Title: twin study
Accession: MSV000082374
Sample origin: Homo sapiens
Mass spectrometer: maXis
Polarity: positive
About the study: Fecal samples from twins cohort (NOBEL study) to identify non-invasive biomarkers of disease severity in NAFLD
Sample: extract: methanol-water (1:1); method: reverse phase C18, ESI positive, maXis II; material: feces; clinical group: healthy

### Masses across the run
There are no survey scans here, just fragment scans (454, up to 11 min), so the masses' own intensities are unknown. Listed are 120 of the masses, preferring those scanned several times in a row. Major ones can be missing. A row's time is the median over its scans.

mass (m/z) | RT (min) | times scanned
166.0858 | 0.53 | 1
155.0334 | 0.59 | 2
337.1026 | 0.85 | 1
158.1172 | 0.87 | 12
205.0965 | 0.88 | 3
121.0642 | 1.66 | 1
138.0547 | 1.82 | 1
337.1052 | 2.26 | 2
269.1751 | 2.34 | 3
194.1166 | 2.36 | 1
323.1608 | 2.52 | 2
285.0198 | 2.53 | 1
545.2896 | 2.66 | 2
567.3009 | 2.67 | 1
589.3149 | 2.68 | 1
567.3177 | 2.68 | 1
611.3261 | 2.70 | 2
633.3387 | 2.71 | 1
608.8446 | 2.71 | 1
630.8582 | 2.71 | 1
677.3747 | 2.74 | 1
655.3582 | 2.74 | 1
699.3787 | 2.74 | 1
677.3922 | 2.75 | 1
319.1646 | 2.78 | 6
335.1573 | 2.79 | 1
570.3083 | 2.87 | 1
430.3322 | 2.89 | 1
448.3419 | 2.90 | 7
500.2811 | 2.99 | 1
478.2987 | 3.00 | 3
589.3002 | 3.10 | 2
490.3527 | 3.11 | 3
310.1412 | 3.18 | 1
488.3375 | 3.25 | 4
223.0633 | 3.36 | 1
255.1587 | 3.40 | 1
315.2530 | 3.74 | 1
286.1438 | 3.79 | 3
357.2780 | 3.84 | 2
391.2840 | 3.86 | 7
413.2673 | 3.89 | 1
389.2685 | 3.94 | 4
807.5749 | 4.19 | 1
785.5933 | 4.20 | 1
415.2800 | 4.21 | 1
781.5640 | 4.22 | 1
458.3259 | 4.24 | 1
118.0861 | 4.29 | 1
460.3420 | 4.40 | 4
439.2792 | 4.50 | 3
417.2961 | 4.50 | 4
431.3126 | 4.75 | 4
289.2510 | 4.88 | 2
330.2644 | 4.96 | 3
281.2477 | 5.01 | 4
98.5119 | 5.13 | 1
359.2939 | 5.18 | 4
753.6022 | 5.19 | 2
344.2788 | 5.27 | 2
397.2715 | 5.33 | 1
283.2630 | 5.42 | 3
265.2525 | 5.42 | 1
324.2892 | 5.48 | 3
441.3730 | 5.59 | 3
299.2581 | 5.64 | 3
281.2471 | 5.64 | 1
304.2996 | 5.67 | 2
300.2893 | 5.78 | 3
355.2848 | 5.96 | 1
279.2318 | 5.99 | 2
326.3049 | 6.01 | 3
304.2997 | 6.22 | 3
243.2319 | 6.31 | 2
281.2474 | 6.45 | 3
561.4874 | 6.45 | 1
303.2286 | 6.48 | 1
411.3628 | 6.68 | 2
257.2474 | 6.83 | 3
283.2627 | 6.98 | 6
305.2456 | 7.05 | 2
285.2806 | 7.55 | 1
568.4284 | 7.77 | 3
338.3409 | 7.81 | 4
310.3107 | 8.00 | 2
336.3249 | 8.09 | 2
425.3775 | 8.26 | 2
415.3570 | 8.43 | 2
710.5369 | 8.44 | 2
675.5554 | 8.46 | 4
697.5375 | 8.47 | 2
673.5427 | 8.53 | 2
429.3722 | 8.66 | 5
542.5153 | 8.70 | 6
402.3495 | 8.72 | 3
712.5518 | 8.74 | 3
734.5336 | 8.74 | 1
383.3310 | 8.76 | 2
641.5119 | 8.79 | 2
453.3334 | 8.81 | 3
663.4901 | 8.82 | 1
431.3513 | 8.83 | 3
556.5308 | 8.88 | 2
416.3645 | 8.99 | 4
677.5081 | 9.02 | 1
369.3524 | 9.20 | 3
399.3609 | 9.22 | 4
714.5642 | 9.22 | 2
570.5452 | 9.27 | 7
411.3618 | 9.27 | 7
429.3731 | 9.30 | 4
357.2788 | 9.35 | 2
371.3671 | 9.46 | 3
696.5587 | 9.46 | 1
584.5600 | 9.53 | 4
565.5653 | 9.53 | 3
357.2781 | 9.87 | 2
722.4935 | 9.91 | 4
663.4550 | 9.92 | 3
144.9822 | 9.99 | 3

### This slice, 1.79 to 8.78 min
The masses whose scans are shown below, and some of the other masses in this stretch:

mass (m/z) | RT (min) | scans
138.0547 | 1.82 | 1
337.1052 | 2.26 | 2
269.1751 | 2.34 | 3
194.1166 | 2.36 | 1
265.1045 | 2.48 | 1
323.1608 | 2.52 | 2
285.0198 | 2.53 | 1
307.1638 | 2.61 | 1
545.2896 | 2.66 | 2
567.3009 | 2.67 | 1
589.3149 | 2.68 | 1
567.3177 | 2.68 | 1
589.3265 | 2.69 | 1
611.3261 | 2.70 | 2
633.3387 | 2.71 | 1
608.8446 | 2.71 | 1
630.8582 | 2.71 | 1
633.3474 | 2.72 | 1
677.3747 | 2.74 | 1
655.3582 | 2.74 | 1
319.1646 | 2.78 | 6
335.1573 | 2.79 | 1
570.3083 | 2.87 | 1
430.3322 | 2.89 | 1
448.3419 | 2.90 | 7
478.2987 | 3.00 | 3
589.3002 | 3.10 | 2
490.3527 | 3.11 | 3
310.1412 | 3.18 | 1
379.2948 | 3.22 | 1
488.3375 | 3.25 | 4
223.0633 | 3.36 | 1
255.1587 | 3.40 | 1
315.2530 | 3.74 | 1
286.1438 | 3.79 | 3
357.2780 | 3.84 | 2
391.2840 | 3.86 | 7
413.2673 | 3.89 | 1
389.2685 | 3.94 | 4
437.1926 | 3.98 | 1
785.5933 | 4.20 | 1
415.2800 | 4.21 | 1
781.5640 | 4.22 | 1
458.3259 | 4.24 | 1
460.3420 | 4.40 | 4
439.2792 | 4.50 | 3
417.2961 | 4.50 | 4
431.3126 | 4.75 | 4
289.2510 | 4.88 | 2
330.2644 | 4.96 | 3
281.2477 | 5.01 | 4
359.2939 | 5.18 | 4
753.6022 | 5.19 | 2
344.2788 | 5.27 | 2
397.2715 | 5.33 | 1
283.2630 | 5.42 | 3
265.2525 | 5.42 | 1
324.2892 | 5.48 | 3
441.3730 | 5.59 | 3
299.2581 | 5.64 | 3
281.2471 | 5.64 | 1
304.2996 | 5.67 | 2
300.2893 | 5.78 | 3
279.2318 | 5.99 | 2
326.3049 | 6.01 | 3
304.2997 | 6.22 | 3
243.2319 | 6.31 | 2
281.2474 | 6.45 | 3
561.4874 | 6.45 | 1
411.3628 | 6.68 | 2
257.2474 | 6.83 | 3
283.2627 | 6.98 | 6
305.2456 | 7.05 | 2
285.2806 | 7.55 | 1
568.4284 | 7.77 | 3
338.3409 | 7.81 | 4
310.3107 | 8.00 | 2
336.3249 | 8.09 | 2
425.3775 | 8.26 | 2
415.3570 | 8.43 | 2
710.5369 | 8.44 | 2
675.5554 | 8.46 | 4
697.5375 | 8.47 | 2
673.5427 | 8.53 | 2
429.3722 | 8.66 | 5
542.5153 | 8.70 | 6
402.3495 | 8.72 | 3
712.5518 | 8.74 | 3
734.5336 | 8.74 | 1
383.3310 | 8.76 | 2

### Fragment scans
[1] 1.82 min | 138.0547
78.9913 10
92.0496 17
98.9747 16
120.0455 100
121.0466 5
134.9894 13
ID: Composition C7H8NO2+; not identified further. A better scan would help confirm this.

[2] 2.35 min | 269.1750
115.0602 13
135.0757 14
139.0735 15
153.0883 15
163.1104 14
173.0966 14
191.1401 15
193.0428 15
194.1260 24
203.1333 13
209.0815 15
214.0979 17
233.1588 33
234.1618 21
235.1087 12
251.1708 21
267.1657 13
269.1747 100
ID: Ion formula probably C15H25O4+. Some main peaks are unassigned, so the spectrum may be mixed.

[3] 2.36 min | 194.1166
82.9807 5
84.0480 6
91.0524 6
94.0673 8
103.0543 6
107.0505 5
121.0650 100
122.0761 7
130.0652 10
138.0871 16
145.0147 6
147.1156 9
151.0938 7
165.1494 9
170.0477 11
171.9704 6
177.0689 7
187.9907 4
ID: Ion formula probably C11H16NO2+. A better scan would help confirm this.
Peaks: 103.0543 C8H7+ (C3H9NO2 lost); 121.0650 C8H9O+ (C3H7NO lost); 130.0652 C9H8N+

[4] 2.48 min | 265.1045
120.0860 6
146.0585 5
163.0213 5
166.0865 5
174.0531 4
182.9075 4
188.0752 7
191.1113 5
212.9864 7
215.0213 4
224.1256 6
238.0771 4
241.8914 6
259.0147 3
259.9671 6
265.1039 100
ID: Composition C12H18NaO5+; not identified further. Another ion of the same compound would help confirm this.

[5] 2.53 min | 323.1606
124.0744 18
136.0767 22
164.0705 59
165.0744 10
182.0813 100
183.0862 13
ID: Ion formula probably C16H23N2O5+.
Peaks: 124.0744 C7H10NO+ (C9H13NO4 lost); 164.0705 C9H10NO2+ (C7H13NO3 lost); 182.0813 C9H12NO3+ (C7H11NO2 lost)

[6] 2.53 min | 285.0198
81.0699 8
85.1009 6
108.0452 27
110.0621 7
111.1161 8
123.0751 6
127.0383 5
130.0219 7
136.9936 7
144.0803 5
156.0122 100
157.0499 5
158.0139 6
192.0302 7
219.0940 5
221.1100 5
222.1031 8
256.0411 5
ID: Composition C10H10ClN4O2S+; not identified further.

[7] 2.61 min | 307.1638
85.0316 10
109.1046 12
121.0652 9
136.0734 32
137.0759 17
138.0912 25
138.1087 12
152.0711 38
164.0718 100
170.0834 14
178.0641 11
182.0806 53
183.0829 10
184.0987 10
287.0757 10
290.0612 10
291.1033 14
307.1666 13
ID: Ion formula probably C16H23N2O4+. A better scan would help confirm this.

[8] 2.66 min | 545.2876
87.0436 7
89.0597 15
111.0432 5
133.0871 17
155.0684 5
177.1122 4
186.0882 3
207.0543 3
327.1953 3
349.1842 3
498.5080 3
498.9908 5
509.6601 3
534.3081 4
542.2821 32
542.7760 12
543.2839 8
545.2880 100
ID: Fragments with one fitting formula: 89.0597 C4H9O2+, 87.0436 C4H7O2+. No formula scored well. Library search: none.

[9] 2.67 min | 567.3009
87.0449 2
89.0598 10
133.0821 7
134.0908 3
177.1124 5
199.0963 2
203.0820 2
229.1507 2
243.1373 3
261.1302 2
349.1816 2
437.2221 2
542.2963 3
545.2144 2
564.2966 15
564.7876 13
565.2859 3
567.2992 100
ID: Ion formula probably C24H48NaO13+. Another ion of the same compound would help confirm this.

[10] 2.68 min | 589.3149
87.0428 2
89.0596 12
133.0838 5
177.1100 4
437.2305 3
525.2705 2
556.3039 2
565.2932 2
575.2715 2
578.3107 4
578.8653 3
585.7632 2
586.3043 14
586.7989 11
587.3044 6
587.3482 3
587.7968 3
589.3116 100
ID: Fragments with one fitting formula: 89.0596 C4H9O2+, 87.0428 C4H7O2+. No formula scored well. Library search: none.

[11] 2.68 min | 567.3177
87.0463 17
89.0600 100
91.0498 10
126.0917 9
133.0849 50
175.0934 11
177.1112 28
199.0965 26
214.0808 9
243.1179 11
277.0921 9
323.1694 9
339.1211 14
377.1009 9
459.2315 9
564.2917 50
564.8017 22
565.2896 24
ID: Ion formula probably C25H52NaO10S+. This spectrum alone may not be enough to confirm it.
Possible structures for C25H52O10S [M+Na]+ (probability): CCCCCCCCCCCCCOCCOCCOCCOCCOCCOCCOS(=O)(=O)O: 0.28; something else: 0.72
Peaks: 89.0600 C4H9O2+; 133.0849 C6H13O3+; 177.1112 C8H17O4+; 199.0965 C10H15O4+; 277.0921 C11H17O8+; 323.1694 C14H27O8+

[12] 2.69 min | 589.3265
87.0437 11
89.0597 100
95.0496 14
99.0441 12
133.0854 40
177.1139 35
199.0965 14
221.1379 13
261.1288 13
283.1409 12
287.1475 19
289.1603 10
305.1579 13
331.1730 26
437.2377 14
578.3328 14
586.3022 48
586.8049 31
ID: Fragments with one fitting formula: 99.0441 C5H7O2+, 95.0496 C6H7O+, 89.0597 C4H9O2+, 87.0437 C4H7O2+. No formula scored well. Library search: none.

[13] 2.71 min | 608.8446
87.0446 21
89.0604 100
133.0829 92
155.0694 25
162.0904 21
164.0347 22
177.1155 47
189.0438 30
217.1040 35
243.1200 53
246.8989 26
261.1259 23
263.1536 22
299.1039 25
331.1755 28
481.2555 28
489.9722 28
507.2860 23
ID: Fragments with one fitting formula: 89.0604 C4H9O2+, 87.0446 C4H7O2+. No formula scored well. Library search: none.

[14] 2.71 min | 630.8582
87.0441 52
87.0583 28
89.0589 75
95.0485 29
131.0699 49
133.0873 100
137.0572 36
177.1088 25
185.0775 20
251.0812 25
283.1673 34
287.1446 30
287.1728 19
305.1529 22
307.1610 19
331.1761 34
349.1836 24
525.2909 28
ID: Fragments with one fitting formula: 89.0589 C4H9O2+, 87.0441 C4H7O2+. No formula scored well. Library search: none.

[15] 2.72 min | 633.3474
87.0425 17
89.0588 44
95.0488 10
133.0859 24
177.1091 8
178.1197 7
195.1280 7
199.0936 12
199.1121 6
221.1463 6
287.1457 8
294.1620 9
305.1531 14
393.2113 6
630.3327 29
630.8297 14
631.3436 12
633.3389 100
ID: Fragments with one fitting formula: 133.0859 C6H13O3+, 89.0588 C4H9O2+. No formula scored well. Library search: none.

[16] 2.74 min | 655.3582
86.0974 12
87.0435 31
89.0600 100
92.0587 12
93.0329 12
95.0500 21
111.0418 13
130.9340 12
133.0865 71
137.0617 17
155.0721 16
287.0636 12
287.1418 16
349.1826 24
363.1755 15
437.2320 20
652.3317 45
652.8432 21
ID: Fragments with one fitting formula: 89.0600 C4H9O2+, 87.0435 C4H7O2+. No formula scored well. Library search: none.

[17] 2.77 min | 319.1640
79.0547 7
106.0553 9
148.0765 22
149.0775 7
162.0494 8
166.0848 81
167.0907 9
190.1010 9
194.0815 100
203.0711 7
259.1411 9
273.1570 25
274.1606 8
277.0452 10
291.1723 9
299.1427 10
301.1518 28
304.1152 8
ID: Ion C17H23N2O4+, likely [M+H]+ of C17H22N2O4; structure open.
Possible structures for C17H22N2O4 [M+H]+ (probability): CCc1c(Cc2[nH]c(C(=O)O)c(C)c2CC)[nH]c(C(=O)O)c1C: 0.19; something else: 0.81
Peaks: 79.0547 C6H7+; 166.0848 C9H12NO2+ (C8H11NO2 lost); 194.0815 C10H12NO3+ (C7H11NO lost); 273.1570 C16H21N2O2+ (CH2O2 lost); 301.1518 C17H21N2O3+ (H2O lost)

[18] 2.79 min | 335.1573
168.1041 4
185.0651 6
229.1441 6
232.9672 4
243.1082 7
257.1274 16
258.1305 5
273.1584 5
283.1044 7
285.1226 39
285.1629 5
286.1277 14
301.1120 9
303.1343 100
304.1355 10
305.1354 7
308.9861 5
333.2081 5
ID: Ion C17H23N2O5+, likely [M+H]+ of C17H22N2O5; structure open. A better scan would help confirm this.
Peaks: 257.1274 C15H17N2O2+ (C2H6O3 lost); 273.1584 C16H21N2O2+ (CH2O3 lost); 285.1226 C16H17N2O3+; 303.1343 C16H19N2O4+ (CH4O lost)

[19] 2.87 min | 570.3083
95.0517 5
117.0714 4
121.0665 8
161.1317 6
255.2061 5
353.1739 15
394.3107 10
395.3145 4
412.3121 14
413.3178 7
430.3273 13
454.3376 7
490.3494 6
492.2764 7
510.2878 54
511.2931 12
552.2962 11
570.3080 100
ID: Ion C29H48NO8S+, likely [M+H]+ of C29H47NO8S; structure open. A better scan would help confirm this.
Peaks: 161.1317 C12H17+; 412.3121 C28H44S+•; 490.3494 C29H48NO5+ (SO3 lost); 492.2764 C27H42NO5S+ (C2H6O3 lost); 510.2878 C27H44NO6S+ (C2H4O2 lost); 552.2962 C29H46NO7S+ (H2O lost); 570.3080 precursor

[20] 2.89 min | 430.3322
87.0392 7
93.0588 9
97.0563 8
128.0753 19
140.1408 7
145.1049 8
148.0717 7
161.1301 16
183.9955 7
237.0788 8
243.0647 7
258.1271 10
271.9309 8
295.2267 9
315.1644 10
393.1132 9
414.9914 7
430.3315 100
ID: Ion formula probably C27H44NO3+.

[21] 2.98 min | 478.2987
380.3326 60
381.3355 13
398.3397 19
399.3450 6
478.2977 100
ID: Ion formula probably C27H44NO4S+.

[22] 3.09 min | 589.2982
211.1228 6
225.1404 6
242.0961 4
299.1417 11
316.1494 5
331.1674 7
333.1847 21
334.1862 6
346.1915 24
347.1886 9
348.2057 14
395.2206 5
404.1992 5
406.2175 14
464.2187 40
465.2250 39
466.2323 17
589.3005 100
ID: Ion C33H41N4O6+, likely [M+H]+ of C33H40N4O6; structure open. Class: Tetrapyrroles and derivatives.
Possible structures for C33H40N4O6 [M+H]+ (probability): CC=C1C(=CC2=NC(=Cc3[nH]c(CC4NC(=O)C(CC)=C4C)c(C)c3CCC(=O)O)C(CCC(=O)O)=C2C)NC(=O)C1C (in silico): 0.10; something else: 0.90
Peaks: 211.1228 C14H15N2+; 242.0961 C18H12N+; 299.1417 C22H19O+; 316.1494 C13H22N3O6+; 331.1674 C23H23O2+; 333.1847 C23H25O2+; 347.1886 C23H25NO2+•; 348.2057 C22H26N3O+; 404.1992 C26H28O4+•; 406.2175 C29H28NO+ (C4H13N3O5 lost); 465.2250 C28H33O6+ (C5H8N4 lost); 466.2323 C26H32N3O5+ (C7H9NO lost); 589.3005 precursor

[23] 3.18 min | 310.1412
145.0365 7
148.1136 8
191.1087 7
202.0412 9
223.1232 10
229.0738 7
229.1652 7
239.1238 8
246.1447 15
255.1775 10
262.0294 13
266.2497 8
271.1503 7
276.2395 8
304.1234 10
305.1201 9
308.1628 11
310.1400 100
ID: Ion formula probably C17H19F3NO+.

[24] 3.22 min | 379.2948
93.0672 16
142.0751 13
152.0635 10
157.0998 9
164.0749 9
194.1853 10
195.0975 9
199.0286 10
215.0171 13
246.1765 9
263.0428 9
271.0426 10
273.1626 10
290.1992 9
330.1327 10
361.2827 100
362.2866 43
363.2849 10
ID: Ion formula probably C22H39N2O3+.

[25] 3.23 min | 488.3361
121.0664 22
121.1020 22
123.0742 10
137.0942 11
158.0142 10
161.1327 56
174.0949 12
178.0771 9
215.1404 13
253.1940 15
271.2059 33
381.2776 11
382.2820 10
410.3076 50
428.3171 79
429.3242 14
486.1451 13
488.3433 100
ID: Fragments with one fitting formula: 161.1327 C12H17+. No formula scored well. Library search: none.

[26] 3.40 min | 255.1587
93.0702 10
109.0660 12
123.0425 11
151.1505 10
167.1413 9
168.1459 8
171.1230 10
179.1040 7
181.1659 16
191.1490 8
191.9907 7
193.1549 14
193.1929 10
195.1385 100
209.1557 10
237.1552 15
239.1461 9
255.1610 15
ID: Ion formula probably C14H23O4+.
Peaks: 93.0702 C7H9+ (C7H14O4 lost); 195.1385 C12H19O2+ (C2H4O2 lost); 255.1610 precursor

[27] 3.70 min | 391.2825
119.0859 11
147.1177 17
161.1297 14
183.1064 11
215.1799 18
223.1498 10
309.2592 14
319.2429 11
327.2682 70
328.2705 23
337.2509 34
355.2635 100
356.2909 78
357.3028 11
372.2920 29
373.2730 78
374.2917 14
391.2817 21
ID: Likely 12-Ketolithocholic acid, CC(CCC(=O)O)C1CCC2C3CCC4CC(O)CCC4(C)C3CC(=O)C12C or a close isomer (C24H38O4, [M+H]+).
Possible structures for C24H38O4 [M+H]+ (probability): 12-Ketolithocholic acid, CC(CCC(=O)O)C1CCC2C3CCC4CC(O)CCC4(C)C3CC(=O)C12C: 0.23; 3beta-Hydroxy-11-oxo-5beta-cholan-24-oic Acid, CC(CCC(=O)O)C1CCC2C3CCC4CC(O)CCC4(C)C3C(=O)CC12C: 0.08; CC(CCC(=O)O)C1CCC2C3CCC4CCCCC4(C)C3C(=O)C(O)C12C: 0.07; 7beta-Hydroxy-12-oxo-5beta-cholan-24-oic Acid, CC(CCC(=O)O)C1CCC2C3C(O)CC4CCCCC4(C)C3CC(=O)C12C: 0.05; something else: 0.57
Peaks: 119.0859 C9H11+; 215.1799 C16H23+ (C8H16O4 lost); 319.2429 C24H31+; 327.2682 C23H35O+ (CH2O2 + H2O lost); 337.2509 C24H33O+ (3 H2O lost); 355.2635 C24H35O2+ (2 H2O lost); 373.2730 C24H37O3+ (H2O lost); 391.2817 precursor

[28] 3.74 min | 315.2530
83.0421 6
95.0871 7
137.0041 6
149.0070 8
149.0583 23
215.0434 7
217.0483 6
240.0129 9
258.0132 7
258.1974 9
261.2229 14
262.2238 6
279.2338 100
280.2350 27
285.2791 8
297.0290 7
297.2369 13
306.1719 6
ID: Ion C18H35O4+, likely [M+H]+ of C18H34O4; structure open.

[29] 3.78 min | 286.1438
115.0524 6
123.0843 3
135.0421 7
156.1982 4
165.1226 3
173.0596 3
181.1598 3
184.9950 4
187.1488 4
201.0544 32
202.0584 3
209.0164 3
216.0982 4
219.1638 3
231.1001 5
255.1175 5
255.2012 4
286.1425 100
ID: Composition C17H20NO3+; not identified further.

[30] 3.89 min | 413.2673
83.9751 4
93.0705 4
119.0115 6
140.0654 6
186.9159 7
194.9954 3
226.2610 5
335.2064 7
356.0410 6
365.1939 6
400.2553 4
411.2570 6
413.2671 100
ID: Elutes with scan 27, and together they fit one molecule, C24H38O4, as [M+H]+ there and [M+Na]+ here. So this ion is probably C24H38NaO4+.

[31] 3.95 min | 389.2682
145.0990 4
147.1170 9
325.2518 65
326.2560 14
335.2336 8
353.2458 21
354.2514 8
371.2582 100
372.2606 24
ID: Tentatively 3,12-Diketocholanic acid, CC(CCC(=O)O)C1CCC2C3CCC4CC(=O)CCC4(C)C3CC(=O)C12C or a related isomer (C24H36O4, [M+H]+). Class: Steroids and steroid derivatives.
Possible structures for C24H36O4 [M+H]+ (probability): 3,12-Diketocholanic acid, CC(CCC(=O)O)C1CCC2C3CCC4CC(=O)CCC4(C)C3CC(=O)C12C: 0.32; 7,12-Dioxo-5beta-cholan-24-oic acid, CC(CCC(=O)O)C1CCC2C3C(=O)CC4CCCCC4(C)C3CC(=O)C12C: 0.05; something else: 0.63
Peaks: 147.1170 C11H15+; 325.2518 C23H33O+ (CH2O2 + H2O lost); 335.2336 C24H31O+ (3 H2O lost); 353.2458 C24H33O2+ (2 H2O lost); 371.2582 C24H35O3+ (H2O lost)

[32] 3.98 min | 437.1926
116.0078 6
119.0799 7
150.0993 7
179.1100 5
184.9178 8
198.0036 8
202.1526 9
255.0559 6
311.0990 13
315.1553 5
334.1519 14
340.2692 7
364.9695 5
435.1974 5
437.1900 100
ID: Ion formula probably C24H30NaO6+. A better scan would help confirm this.

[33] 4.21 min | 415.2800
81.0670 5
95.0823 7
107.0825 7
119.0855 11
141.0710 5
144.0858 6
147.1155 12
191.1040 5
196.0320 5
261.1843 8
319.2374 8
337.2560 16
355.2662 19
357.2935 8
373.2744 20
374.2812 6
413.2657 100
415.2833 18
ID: Composition C24H40NaO4+; not identified further. A better scan would help confirm this.

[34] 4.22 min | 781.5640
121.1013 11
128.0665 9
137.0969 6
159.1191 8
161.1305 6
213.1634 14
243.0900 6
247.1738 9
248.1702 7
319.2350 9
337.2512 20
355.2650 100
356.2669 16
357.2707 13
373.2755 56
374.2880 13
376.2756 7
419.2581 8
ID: Composition C48H77O8+; not identified further. A better scan would help confirm this.

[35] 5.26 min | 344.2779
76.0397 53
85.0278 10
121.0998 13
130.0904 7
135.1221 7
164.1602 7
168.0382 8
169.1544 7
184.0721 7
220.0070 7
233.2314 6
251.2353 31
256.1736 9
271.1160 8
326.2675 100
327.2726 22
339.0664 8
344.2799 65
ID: Composition C19H38NO4+; not identified further. Class: Carboxylic acids and derivatives.
Peaks: 76.0397 C2H6NO2+; 85.0278 C4H5O2+; 121.0998 C9H13+; 251.2353 C17H31O+ (C2H7NO3 lost); 326.2675 C19H36NO3+ (H2O lost); 344.2799 precursor

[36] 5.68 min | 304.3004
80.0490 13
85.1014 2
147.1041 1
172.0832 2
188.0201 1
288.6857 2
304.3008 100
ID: Composition C21H38N+; not identified further.
Peaks: 80.0490 C5H6N+; 85.1014 C6H13+; 304.3008 precursor

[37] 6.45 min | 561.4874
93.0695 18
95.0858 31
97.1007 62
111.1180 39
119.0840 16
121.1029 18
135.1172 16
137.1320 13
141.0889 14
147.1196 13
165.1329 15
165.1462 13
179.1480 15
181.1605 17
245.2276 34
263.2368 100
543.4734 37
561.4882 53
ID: Composition C36H65O4+; not identified further.
Peaks: 93.0695 C7H9+; 95.0858 C7H11+; 97.1007 C7H13+; 135.1172 C10H15+; 137.1320 C10H17+; 263.2368 C18H31O+; 543.4734 C36H63O3+ (H2O lost); 561.4882 precursor

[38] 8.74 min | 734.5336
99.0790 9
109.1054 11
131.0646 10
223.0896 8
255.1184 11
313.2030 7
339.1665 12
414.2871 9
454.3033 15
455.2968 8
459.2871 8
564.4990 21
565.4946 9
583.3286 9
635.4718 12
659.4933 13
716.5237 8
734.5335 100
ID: Ion C44H73NNaO6+, likely [M+Na]+ of C44H73NO6; structure open. Another ion of the same compound would help confirm this.
Peaks: 99.0790 C6H11O+; 255.1184 C11H20NaO5+; 313.2030 C20H27NO2+•; 339.1665 C17H25NO6+•; 414.2871 C28H39NaO+•; 455.2968 C26H42NNaO4+•; 459.2871 C29H40NaO3+; 564.4990 C35H66NO4+ (C9H7NaO2 lost); 716.5237 C44H71NNaO5+ (H2O lost); 734.5335 precursor

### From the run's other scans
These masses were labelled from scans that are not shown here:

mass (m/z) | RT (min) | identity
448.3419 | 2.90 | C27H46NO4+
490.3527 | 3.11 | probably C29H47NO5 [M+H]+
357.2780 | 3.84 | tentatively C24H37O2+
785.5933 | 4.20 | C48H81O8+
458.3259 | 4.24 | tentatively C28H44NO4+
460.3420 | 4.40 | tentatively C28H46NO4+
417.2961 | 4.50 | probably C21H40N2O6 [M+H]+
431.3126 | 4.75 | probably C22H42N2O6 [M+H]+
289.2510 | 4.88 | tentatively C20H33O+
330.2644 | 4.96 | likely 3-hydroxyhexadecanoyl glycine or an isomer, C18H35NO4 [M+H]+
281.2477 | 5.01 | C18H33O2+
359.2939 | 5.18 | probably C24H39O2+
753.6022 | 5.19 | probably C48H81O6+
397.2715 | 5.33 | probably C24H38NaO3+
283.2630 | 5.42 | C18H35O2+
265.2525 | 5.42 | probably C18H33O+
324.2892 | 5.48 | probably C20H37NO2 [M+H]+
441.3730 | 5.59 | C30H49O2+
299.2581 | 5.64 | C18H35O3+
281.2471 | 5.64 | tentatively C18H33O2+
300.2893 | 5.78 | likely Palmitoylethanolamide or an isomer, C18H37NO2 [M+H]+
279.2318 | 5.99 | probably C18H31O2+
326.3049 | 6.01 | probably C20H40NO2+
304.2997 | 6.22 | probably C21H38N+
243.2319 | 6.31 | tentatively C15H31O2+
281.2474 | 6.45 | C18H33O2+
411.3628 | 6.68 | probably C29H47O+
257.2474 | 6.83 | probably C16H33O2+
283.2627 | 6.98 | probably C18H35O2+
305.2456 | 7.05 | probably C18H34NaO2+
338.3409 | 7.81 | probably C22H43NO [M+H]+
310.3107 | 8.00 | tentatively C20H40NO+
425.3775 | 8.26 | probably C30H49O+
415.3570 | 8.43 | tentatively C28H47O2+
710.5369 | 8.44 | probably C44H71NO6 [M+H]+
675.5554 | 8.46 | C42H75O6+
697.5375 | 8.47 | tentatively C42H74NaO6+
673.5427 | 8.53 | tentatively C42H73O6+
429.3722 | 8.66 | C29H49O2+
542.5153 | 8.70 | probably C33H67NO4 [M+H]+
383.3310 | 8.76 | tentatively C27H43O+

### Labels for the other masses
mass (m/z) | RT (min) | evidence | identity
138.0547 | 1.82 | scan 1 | probably C7H8NO2+
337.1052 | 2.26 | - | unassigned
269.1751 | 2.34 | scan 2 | tentatively C15H25O4+ (the spectrum may be mixed)
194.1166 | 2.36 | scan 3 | tentatively C11H16NO2+
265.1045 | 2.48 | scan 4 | probably C12H18NaO5+
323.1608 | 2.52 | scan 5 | tentatively C16H23N2O5+
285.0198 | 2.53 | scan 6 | probably C10H10ClN4O2S+
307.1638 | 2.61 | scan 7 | tentatively C16H23N2O4+
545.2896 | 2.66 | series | likely a PEG-type polymer or detergent, in a series 44.026 Da apart in neutral mass
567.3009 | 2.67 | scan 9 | tentatively C24H48NaO13+, in a PEG-type series, so probably a contaminant
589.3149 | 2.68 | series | likely a PEG-type polymer or detergent, in a series 44.026 Da apart in neutral mass
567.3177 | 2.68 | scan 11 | tentatively C25H52NaO10S+
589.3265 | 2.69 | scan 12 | unassigned
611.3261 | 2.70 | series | likely a PEG-type polymer or detergent, in a series 44.026 Da apart in neutral mass
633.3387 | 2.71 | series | likely a PEG-type polymer or detergent, in a series 44.026 Da apart in neutral mass
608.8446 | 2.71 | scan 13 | unassigned
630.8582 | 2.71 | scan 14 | unassigned
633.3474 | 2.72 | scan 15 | unassigned
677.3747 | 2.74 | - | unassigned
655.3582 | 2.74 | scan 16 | unassigned
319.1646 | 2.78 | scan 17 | probably C17H22N2O4 [M+H]+
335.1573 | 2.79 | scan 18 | probably C17H22N2O5 [M+H]+
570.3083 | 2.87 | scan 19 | probably C29H47NO8S [M+H]+
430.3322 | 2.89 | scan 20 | tentatively C27H44NO3+
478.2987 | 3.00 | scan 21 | tentatively C27H44NO4S+
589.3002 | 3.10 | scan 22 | probably C33H40N4O6 [M+H]+
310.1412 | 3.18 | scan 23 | tentatively C17H19F3NO+
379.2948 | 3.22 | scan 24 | tentatively C22H39N2O3+
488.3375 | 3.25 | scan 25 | unassigned
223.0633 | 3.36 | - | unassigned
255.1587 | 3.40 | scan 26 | tentatively C14H23O4+
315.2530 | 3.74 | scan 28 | probably C18H34O4 [M+H]+
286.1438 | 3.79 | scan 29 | probably C17H20NO3+
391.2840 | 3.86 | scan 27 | likely 12-Ketolithocholic acid or an isomer, C24H38O4 [M+H]+
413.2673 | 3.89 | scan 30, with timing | probably [M+Na]+ of the molecule that gives 391.2840 (likely 12-Ketolithocholic acid or an isomer)
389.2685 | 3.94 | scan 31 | tentatively 3,12-Diketocholanic acid or an isomer, C24H36O4 [M+H]+
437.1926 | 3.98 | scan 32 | tentatively C24H30NaO6+
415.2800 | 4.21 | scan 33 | probably C24H40NaO4+
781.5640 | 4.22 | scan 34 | probably C48H77O8+
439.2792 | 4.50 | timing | probably [M+Na]+ of the molecule that gives 417.2961 (C21H40N2O6)
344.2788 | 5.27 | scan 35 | C19H38NO4+
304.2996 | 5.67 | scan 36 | C21H38N+
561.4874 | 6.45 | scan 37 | C36H65O4+
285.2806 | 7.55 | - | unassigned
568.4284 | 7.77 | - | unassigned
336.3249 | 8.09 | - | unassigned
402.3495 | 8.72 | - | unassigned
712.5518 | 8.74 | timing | probably [M+H]+ of the molecule that gives 734.5336 (C44H73NO6)
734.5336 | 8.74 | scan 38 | probably C44H73NO6 [M+Na]+

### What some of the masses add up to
- At 3.86 min, 2 masses probably come from one molecule, likely 12-Ketolithocholic acid or an isomer (C24H38O4): 391.2840 [M+H]+ and 413.2673 [M+Na]+.
- At 4.50 min, 2 masses probably come from one molecule, C21H40N2O6: 417.2961 [M+H]+ and 439.2792 [M+Na]+.
- At 8.74 min, 2 masses probably come from one molecule, C44H73NO6: 734.5336 [M+Na]+ and 712.5518 [M+H]+.